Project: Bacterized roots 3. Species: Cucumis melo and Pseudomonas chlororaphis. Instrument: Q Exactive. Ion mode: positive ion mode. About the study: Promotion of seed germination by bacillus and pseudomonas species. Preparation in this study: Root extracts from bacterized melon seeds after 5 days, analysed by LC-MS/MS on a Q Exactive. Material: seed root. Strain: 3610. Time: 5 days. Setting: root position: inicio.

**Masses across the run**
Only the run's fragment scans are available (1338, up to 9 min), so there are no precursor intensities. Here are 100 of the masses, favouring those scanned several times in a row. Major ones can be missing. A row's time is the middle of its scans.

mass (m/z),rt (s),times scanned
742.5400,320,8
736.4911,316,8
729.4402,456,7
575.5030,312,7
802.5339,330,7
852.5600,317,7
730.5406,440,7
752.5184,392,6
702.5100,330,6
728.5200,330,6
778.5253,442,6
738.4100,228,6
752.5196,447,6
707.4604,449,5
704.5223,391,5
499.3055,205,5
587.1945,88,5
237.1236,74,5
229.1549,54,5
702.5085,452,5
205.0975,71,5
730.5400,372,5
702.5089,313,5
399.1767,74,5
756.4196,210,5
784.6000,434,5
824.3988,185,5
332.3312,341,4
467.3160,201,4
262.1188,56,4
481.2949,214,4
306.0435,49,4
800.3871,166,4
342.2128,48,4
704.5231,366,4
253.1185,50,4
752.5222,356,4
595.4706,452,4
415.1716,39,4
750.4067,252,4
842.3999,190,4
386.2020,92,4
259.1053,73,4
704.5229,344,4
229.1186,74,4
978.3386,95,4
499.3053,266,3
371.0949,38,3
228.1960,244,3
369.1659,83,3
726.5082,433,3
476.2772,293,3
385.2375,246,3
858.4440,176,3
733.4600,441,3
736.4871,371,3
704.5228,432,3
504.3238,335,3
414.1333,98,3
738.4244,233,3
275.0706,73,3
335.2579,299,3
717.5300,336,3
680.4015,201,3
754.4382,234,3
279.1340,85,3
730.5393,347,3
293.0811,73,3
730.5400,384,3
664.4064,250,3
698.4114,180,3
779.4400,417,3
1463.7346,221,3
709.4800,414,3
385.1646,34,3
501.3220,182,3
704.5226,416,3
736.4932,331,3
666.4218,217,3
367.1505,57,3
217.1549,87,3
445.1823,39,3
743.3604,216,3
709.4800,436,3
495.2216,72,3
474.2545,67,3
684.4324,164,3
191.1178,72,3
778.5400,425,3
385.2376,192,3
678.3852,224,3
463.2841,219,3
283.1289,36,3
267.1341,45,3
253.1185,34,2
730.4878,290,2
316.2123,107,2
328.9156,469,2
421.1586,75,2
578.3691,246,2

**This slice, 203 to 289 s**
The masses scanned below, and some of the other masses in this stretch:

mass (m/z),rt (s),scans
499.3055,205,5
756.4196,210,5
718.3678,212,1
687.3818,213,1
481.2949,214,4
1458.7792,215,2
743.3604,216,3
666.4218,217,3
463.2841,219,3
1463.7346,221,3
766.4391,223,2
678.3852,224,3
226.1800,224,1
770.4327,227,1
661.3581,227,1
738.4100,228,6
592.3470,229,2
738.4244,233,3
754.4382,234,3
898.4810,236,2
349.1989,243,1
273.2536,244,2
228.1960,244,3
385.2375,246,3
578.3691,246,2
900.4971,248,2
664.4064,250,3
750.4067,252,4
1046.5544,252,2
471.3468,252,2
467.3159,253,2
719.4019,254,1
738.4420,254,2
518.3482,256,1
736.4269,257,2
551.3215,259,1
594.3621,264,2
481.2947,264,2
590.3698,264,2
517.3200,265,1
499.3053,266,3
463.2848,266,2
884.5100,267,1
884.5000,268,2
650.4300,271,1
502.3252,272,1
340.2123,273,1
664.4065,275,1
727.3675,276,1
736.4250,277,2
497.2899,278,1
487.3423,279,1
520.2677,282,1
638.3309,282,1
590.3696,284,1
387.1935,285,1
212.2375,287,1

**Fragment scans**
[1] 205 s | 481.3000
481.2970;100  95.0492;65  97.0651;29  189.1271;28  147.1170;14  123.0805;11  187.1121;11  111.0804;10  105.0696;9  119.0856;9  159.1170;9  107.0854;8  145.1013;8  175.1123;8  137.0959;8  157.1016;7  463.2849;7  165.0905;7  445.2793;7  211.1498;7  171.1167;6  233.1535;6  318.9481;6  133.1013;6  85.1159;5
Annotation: Losses from the precursor: 2 H2O to 445.2793. Fragments with one fitting formula: 171.1167 C13H15+, 159.1170 C12H15+, 157.1016 C12H13+, 147.1170 C11H15+, 145.1013 C11H13+, 137.0959 C9H13O+, 133.1013 C10H13+, 123.0805 C8H11O+, 119.0856 C9H11+, 111.0804 C7H11O+, 107.0854 C8H11+, 105.0696 C8H9+, 97.0651 C6H9O+, 95.0492 C6H7O+. Ranked ion formulas (unconfirmed): C23H45O10+, score 0.39.

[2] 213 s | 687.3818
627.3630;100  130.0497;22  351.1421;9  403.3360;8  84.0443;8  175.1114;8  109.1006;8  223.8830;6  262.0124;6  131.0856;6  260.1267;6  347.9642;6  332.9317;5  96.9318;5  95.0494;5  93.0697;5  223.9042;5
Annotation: Fragments with one fitting formula: 131.0856 C10H11+, 130.0497 C5H8NO3+, 109.1006 C8H13+, 95.0494 C6H7O+, 84.0443 C4H6NO+.

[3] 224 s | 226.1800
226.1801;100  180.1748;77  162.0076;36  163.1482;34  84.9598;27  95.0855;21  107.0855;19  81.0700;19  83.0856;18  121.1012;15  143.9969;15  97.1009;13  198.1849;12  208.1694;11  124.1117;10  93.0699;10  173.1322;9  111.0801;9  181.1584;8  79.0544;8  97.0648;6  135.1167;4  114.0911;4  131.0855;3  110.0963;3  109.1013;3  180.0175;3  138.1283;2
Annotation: Tentative composition C13H24NO2+.
Assigned peaks: 226.1801: C13H24NO2+ (precursor); 208.1694: C13H22NO+ loss of H2O; 198.1849: C12H24NO+ loss of CO; 181.1584: C12H21O+ loss of CH3NO; 180.1748: C12H22N+ loss of CH2O2; 173.1322: C13H17+ loss of 2 H2O + NH3; 163.1482: C12H19+ loss of CH5NO2; 135.1167: C10H15+ loss of C3H9NO2; 131.0855: C10H11+; 124.1117: C8H14N+; 121.1012: C9H13+; 114.0911: C6H12NO+; 111.0801: C7H11O+; 107.0855: C8H11+; 97.1009: C7H13+; 97.0648: C6H9O+; 95.0855: C7H11+; 93.0699: C7H9+; 83.0856: C6H11+; 81.0700: C6H9+; 79.0544: C6H7+

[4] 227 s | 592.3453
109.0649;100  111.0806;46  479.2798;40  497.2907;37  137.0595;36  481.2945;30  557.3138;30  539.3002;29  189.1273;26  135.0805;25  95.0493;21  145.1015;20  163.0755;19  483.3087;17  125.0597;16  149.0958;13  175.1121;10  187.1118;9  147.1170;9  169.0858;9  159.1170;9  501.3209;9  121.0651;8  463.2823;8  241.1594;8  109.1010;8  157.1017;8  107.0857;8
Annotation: Likely formula C32H46O9 ([M+NH4]+, ion C32H50NO9+). Likely class: Steroids and steroid derivatives.
Assigned peaks: 539.3002: C32H43O7+ loss of 2 H2O + NH3; 501.3209: C30H45O6+ loss of C2H5NO3; 497.2907: C30H41O6+; 483.3087: C30H43O5+; 481.2945: C30H41O5+; 479.2798: C30H39O5+; 241.1594: C17H21O+; 189.1273: C13H17O+; 187.1118: C13H15O+; 175.1121: C12H15O+; 169.0858: C9H13O3+; 163.0755: C10H11O2+; 159.1170: C12H15+; 157.1017: C12H13+; 149.0958: C10H13O+; 147.1170: C11H15+; 145.1015: C11H13+; 137.0595: C8H9O2+; 135.0805: C9H11O+; 125.0597: C7H9O2+; 121.0651: C8H9O+; 111.0806: C7H11O+; 109.1010: C8H13+; 109.0649: C7H9O+; 107.0857: C8H11+; 95.0493: C6H7O+

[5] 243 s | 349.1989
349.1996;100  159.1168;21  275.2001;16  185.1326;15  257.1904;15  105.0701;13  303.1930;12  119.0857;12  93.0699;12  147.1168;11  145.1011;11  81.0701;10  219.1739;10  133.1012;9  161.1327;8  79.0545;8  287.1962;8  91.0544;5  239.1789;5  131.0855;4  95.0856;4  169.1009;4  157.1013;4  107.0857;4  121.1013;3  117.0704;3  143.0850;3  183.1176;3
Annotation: Likely formula C18H30O5 ([M+Na]+, ion C18H30NaO5+). Another ion of the same compound would help confirm this.
Assigned peaks: 349.1996: C18H30NaO5+ (precursor); 303.1930: C17H28NaO3+ loss of CH2O2; 275.2001: C18H27O2+; 257.1904: C18H25O+; 219.1739: C15H23O+; 185.1326: C14H17+; 183.1176: C14H15+; 169.1009: C13H13+; 161.1327: C12H17+; 159.1168: C12H15+; 157.1013: C12H13+; 147.1168: C11H15+; 145.1011: C11H13+; 143.0850: C11H11+; 133.1012: C10H13+; 131.0855: C10H11+; 121.1013: C9H13+; 119.0857: C9H11+; 117.0704: C9H9+; 107.0857: C8H11+; 105.0701: C8H9+; 95.0856: C7H11+; 93.0699: C7H9+; 91.0544: C7H7+; 81.0701: C6H9+; 79.0545: C6H7+

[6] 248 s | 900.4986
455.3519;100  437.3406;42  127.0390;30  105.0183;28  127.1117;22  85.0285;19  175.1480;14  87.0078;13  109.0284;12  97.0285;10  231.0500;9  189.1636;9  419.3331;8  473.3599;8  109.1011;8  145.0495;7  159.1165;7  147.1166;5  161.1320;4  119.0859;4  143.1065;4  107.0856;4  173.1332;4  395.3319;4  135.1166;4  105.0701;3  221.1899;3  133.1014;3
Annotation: Likely formula C45H70O17 ([M+NH4]+, ion C45H74NO17+).
Assigned peaks: 455.3519: C30H47O3+; 437.3406: C30H45O2+; 231.0500: C9H11O7+; 189.1636: C14H21+; 175.1480: C13H19+; 161.1320: C12H17+; 159.1165: C12H15+; 147.1166: C11H15+; 145.0495: C6H9O4+; 143.1065: C8H15O2+; 127.1117: C8H15O+; 127.0390: C6H7O3+; 119.0859: C9H11+; 109.1011: C8H13+; 109.0284: C6H5O2+; 107.0856: C8H11+; 105.0183: C3H5O4+; 97.0285: C5H5O2+; 87.0078: C3H3O3+; 85.0285: C4H5O2+

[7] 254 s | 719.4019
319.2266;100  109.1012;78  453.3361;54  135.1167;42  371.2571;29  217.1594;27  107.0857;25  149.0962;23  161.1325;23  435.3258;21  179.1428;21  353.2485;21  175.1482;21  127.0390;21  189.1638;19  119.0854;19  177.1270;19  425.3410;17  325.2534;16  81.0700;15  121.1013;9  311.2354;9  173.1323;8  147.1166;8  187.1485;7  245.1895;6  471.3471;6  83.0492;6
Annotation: Tentative composition C39H59O12+. Another ion of the same compound would help confirm this.
Assigned peaks: 471.3471: C30H47O4+; 453.3361: C30H45O3+; 435.3258: C30H43O2+; 425.3410: C29H45O2+; 371.2571: C24H35O3+; 353.2485: C24H33O2+; 325.2534: C23H33O+; 319.2266: C20H31O3+; 245.1895: C17H25O+; 217.1594: C15H21O+; 189.1638: C14H21+; 187.1485: C14H19+; 179.1428: C12H19O+; 177.1270: C12H17O+; 175.1482: C13H19+; 173.1323: C13H17+; 161.1325: C12H17+; 149.0962: C10H13O+; 147.1166: C11H15+; 135.1167: C10H15+; 127.0390: C6H7O3+; 121.1013: C9H13+; 119.0854: C9H11+; 109.1012: C8H13+; 107.0857: C8H11+; 83.0492: C5H7O+; 81.0700: C6H9+

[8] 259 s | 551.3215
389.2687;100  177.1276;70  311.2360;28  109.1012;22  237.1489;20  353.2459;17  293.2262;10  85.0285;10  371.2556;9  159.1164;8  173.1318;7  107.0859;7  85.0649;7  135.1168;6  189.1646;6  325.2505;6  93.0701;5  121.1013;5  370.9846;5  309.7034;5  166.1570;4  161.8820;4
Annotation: Losses from the precursor: C6H10O5 to 389.2687. Fragments with one fitting formula: 173.1318 C13H17+, 159.1164 C12H15+, 135.1168 C10H15+, 121.1013 C9H13+, 109.1012 C8H13+, 107.0859 C8H11+, 93.0701 C7H9+, 85.0649 C5H9O+, 85.0285 C4H5O2+.

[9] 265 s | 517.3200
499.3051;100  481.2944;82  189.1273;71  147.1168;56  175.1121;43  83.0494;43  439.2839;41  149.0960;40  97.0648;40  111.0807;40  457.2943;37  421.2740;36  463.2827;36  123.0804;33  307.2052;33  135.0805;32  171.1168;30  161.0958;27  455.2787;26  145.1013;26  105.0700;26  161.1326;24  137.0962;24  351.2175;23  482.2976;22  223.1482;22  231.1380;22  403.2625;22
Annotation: Fragments with one fitting formula: 171.1168 C13H15+, 161.1326 C12H17+, 149.0960 C10H13O+, 147.1168 C11H15+, 145.1013 C11H13+, 137.0962 C9H13O+, 135.0805 C9H11O+, 123.0804 C8H11O+, 111.0807 C7H11O+, 105.0700 C8H9+, 97.0648 C6H9O+, 83.0494 C5H7O+.

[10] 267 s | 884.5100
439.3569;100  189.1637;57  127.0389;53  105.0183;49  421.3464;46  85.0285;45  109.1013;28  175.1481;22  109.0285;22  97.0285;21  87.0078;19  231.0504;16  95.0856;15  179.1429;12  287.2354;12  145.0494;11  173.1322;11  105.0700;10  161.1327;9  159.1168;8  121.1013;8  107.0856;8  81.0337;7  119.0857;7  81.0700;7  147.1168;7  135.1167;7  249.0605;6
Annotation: Fragments with one fitting formula: 173.1322 C13H17+, 161.1327 C12H17+, 159.1168 C12H15+, 147.1168 C11H15+, 135.1167 C10H15+, 127.0389 C6H7O3+, 121.1013 C9H13+, 119.0857 C9H11+, 109.1013 C8H13+, 109.0285 C6H5O2+, 107.0856 C8H11+, 105.0700 C8H9+, 105.0183 C3H5O4+, 97.0285 C5H5O2+, 95.0856 C7H11+, 87.0078 C3H3O3+, 85.0285 C4H5O2+, 81.0700 C6H9+, 81.0337 C5H5O+.

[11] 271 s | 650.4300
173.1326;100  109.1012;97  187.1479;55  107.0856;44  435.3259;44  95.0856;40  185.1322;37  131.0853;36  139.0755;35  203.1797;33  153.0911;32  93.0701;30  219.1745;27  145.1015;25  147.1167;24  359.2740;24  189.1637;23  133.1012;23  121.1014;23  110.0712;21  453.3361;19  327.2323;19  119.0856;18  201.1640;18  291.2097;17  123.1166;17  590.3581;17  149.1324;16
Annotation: Likely formula C36H56O9 ([M+NH4]+, ion C36H60NO9+). Likely class: Prenol lipids.
Assigned peaks: 453.3361: C30H45O3+; 327.2323: C22H31O2+; 291.2097: C22H27+; 219.1745: C15H23O+; 203.1797: C15H23+; 201.1640: C15H21+; 189.1637: C14H21+; 187.1479: C14H19+; 185.1322: C14H17+; 173.1326: C13H17+; 153.0911: C9H13O2+; 149.1324: C11H17+; 147.1167: C11H15+; 145.1015: C11H13+; 139.0755: C8H11O2+; 133.1012: C10H13+; 131.0853: C10H11+; 123.1166: C9H15+; 121.1014: C9H13+; 119.0856: C9H11+; 109.1012: C8H13+; 107.0856: C8H11+; 95.0856: C7H11+; 93.0701: C7H9+

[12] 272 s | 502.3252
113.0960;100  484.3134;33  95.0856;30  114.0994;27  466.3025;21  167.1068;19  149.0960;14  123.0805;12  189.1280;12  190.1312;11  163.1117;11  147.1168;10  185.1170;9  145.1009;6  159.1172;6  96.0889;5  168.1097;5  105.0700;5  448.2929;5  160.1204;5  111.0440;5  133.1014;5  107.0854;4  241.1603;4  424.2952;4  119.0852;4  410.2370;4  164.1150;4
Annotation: Tentative composition C30H45O6+. Likely class: Steroids and steroid derivatives. What was isolated is the M+1 isotope of that ion.

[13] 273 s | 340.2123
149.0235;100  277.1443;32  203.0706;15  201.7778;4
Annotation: Tentative composition C18H30NO5+. Likely class: Benzene and substituted derivatives.
Assigned peaks: 277.1443: C16H21O4+; 149.0235: C8H5O3+
Possible structures for C18H26O5 [M+NH4]+ (probability): 6-Hydroxy Monopropylheptylphthalate, CCCC(CCCC(C)O)COC(=O)c1ccccc1C(=O)O: 12%; 2-(9-hydroxydecoxycarbonyl)benzoic acid, CC(O)CCCCCCCCOC(=O)c1ccccc1C(=O)O: 3%; none of these: 85%

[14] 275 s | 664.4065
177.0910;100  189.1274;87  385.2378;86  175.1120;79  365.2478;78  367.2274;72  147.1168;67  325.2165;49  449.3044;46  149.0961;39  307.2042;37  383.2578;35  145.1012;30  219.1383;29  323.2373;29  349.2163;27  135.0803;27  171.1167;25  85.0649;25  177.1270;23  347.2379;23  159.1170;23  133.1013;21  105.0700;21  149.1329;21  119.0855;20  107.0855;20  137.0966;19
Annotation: Likely formula C36H54O10 ([M+NH4]+, ion C36H58NO10+). Likely class: Steroids and steroid derivatives.
Assigned peaks: 385.2378: C24H33O4+; 383.2578: C25H35O3+; 367.2274: C24H31O3+; 365.2478: C25H33O2+; 349.2163: C24H29O2+; 347.2379: C25H31O+; 325.2165: C22H29O2+; 323.2373: C23H31O+; 219.1383: C14H19O2+; 189.1274: C13H17O+; 177.1270: C12H17O+; 177.0910: C11H13O2+; 175.1120: C12H15O+; 171.1167: C13H15+; 159.1170: C12H15+; 149.1329: C11H17+; 149.0961: C10H13O+; 147.1168: C11H15+; 145.1012: C11H13+; 137.0966: C9H13O+; 135.0803: C9H11O+; 133.1013: C10H13+; 119.0855: C9H11+; 107.0855: C8H11+; 105.0700: C8H9+; 85.0649: C5H9O+

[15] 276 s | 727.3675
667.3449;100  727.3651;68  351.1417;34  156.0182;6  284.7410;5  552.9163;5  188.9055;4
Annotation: Composition C38H56NaO12+; not identified further.
Assigned peaks: 727.3651: C38H56NaO12+ (precursor); 667.3449: C36H52NaO10+ loss of C2H4O2; 351.1417: C16H24NaO7+
Possible structures for C38H56O12 [M+Na]+ (probability): CC(=O)OC1CC23CC24CCC(OC2OC(CO)C(O)C(O)C2O)C(C)(C)C4CC=C3C2(C)CC3(O)OC(C(=O)C4OC4(C)C)C(C)C3C12C: 13%; none of these: 87%

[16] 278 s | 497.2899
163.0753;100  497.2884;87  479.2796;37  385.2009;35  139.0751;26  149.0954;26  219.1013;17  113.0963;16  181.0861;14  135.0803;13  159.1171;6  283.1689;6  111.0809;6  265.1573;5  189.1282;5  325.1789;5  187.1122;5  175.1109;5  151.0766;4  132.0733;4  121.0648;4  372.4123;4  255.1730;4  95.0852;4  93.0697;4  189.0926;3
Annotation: Composition C30H41O6+; not identified further. Likely class: Steroids and steroid derivatives. Possibly formed in the source.
Assigned peaks: 497.2884: C30H41O6+ (precursor); 479.2796: C30H39O5+ loss of H2O; 385.2009: C23H29O5+; 325.1789: C21H25O3+; 283.1689: C19H23O2+; 219.1013: C13H15O3+; 189.1282: C13H17O+; 187.1122: C13H15O+; 181.0861: C10H13O3+; 175.1109: C12H15O+; 163.0753: C10H11O2+; 159.1171: C12H15+; 149.0954: C10H13O+; 139.0751: C8H11O2+; 135.0803: C9H11O+; 121.0648: C8H9O+; 113.0963: C7H13O+; 111.0809: C7H11O+

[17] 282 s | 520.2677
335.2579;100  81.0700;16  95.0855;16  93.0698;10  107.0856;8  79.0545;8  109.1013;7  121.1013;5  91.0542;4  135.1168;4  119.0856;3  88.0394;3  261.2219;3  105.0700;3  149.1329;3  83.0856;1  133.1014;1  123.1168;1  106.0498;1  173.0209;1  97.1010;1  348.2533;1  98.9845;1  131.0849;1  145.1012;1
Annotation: Composition C24H43NO9P+; not identified further. Likely class: Glycerophospholipids.
Assigned peaks: 335.2579: C21H35O3+; 121.1013: C9H13+; 109.1013: C8H13+; 107.0856: C8H11+; 95.0855: C7H11+; 93.0698: C7H9+; 91.0542: C7H7+; 81.0700: C6H9+; 79.0545: C6H7+

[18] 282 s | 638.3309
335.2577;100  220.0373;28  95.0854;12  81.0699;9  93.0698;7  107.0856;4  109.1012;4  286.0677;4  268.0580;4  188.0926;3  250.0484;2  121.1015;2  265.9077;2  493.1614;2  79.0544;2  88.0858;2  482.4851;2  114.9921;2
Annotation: Composition C29H53NO12P+; not identified further. Likely class: Glycerophospholipids.
Assigned peaks: 335.2577: C21H35O3+; 220.0373: C7H11NO5P+; 107.0856: C8H11+; 95.0854: C7H11+; 93.0698: C7H9+; 81.0699: C6H9+

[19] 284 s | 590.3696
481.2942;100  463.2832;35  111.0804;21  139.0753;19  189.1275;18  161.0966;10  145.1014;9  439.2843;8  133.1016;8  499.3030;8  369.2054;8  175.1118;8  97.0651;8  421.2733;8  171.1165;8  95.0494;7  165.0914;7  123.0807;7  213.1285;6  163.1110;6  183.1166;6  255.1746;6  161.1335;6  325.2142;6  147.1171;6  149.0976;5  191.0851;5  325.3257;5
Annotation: [M+NH4]+ of C33H48O8; best candidate, uncertain: CCC(=O)OC(C)(C)C=CC(=O)C(C)(O)C1C(O)CC2(C)C3CC=C4C(CC(O)C(=O)C4(C)C)C3(C)C(=O)CC12C. Likely class: Steroids and steroid derivatives.
Assigned peaks: 481.2942: C30H41O5+; 463.2832: C30H39O4+; 439.2843: C28H39O4+; 369.2054: C23H29O4+; 255.1746: C18H23O+; 191.0851: C15H11+; 189.1275: C13H17O+; 183.1166: C14H15+; 175.1118: C12H15O+; 171.1165: C13H15+; 165.0914: C10H13O2+; 163.1110: C11H15O+; 161.0966: C11H13O+; 147.1171: C11H15+; 145.1014: C11H13+; 139.0753: C8H11O2+; 133.1016: C10H13+; 123.0807: C8H11O+; 111.0804: C7H11O+; 97.0651: C6H9O+; 95.0494: C6H7O+
Possible structures for C33H48O8 [M+NH4]+ (probability): CCC(=O)OC(C)(C)C=CC(=O)C(C)(O)C1C(O)CC2(C)C3CC=C4C(CC(O)C(=O)C4(C)C)C3(C)C(=O)CC12C: 59%; none of these: 41%

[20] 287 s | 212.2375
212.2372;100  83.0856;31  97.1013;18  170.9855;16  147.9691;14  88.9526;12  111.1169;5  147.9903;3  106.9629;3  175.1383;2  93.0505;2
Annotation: Tentative composition C14H30N+. This spectrum alone may not be enough to confirm it.
Assigned peaks: 212.2372: C14H30N+ (precursor); 111.1169: C8H15+; 97.1013: C7H13+; 83.0856: C6H11+

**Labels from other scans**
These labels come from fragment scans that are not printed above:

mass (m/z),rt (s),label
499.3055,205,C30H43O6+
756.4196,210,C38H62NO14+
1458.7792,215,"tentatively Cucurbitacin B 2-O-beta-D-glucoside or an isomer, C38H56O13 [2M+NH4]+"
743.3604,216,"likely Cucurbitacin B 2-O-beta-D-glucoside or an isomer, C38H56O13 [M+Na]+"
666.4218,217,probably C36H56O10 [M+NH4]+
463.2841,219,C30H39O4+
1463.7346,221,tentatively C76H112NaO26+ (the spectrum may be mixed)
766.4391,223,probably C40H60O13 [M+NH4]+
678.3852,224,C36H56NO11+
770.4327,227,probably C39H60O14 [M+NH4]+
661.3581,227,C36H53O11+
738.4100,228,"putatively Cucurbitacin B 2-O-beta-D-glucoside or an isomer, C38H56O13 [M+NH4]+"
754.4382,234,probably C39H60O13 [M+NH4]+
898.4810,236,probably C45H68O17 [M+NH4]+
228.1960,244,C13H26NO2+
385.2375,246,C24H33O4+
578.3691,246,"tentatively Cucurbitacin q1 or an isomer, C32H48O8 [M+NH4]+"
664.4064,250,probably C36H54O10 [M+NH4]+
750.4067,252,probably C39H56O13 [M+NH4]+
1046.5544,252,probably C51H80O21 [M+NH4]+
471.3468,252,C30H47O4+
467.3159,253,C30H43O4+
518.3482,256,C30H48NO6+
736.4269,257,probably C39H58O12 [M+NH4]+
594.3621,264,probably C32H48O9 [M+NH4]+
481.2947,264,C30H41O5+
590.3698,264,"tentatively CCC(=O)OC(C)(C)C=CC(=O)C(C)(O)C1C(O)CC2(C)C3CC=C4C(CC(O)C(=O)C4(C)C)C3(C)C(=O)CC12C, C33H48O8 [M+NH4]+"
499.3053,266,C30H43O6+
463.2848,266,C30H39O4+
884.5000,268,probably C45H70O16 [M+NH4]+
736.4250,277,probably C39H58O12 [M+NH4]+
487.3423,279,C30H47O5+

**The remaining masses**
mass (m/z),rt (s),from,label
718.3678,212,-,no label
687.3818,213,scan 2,no label
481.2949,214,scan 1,no label
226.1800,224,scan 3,tentatively C13H24NO2+
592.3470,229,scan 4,probably C32H46O9 [M+NH4]+
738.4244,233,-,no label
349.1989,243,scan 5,probably C18H30O5 [M+Na]+
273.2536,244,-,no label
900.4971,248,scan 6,probably C45H70O17 [M+NH4]+
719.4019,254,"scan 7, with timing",probably [M+H]+ of the molecule that gives 736.4269 (C39H58O12)
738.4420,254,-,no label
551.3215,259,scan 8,no label
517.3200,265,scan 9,no label
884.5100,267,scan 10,no label
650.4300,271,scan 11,probably C36H56O9 [M+NH4]+
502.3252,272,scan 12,perhaps an isotope peak of C30H45O6+
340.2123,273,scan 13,tentatively C18H30NO5+
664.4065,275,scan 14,probably C36H54O10 [M+NH4]+
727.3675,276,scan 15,C38H56NaO12+
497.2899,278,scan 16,C30H41O6+
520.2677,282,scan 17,C24H43NO9P+
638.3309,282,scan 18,C29H53NO12P+
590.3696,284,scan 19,"tentatively CCC(=O)OC(C)(C)C=CC(=O)C(C)(O)C1C(O)CC2(C)C3CC=C4C(CC(O)C(=O)C4(C)C)C3(C)C(=O)CC12C, C33H48O8 [M+NH4]+"
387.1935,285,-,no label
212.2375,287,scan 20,tentatively C14H30N+

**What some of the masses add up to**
- At 257 s, 2 masses probably come from one molecule, C39H58O12: 736.4269 [M+NH4]+ and 719.4019 [M+H]+.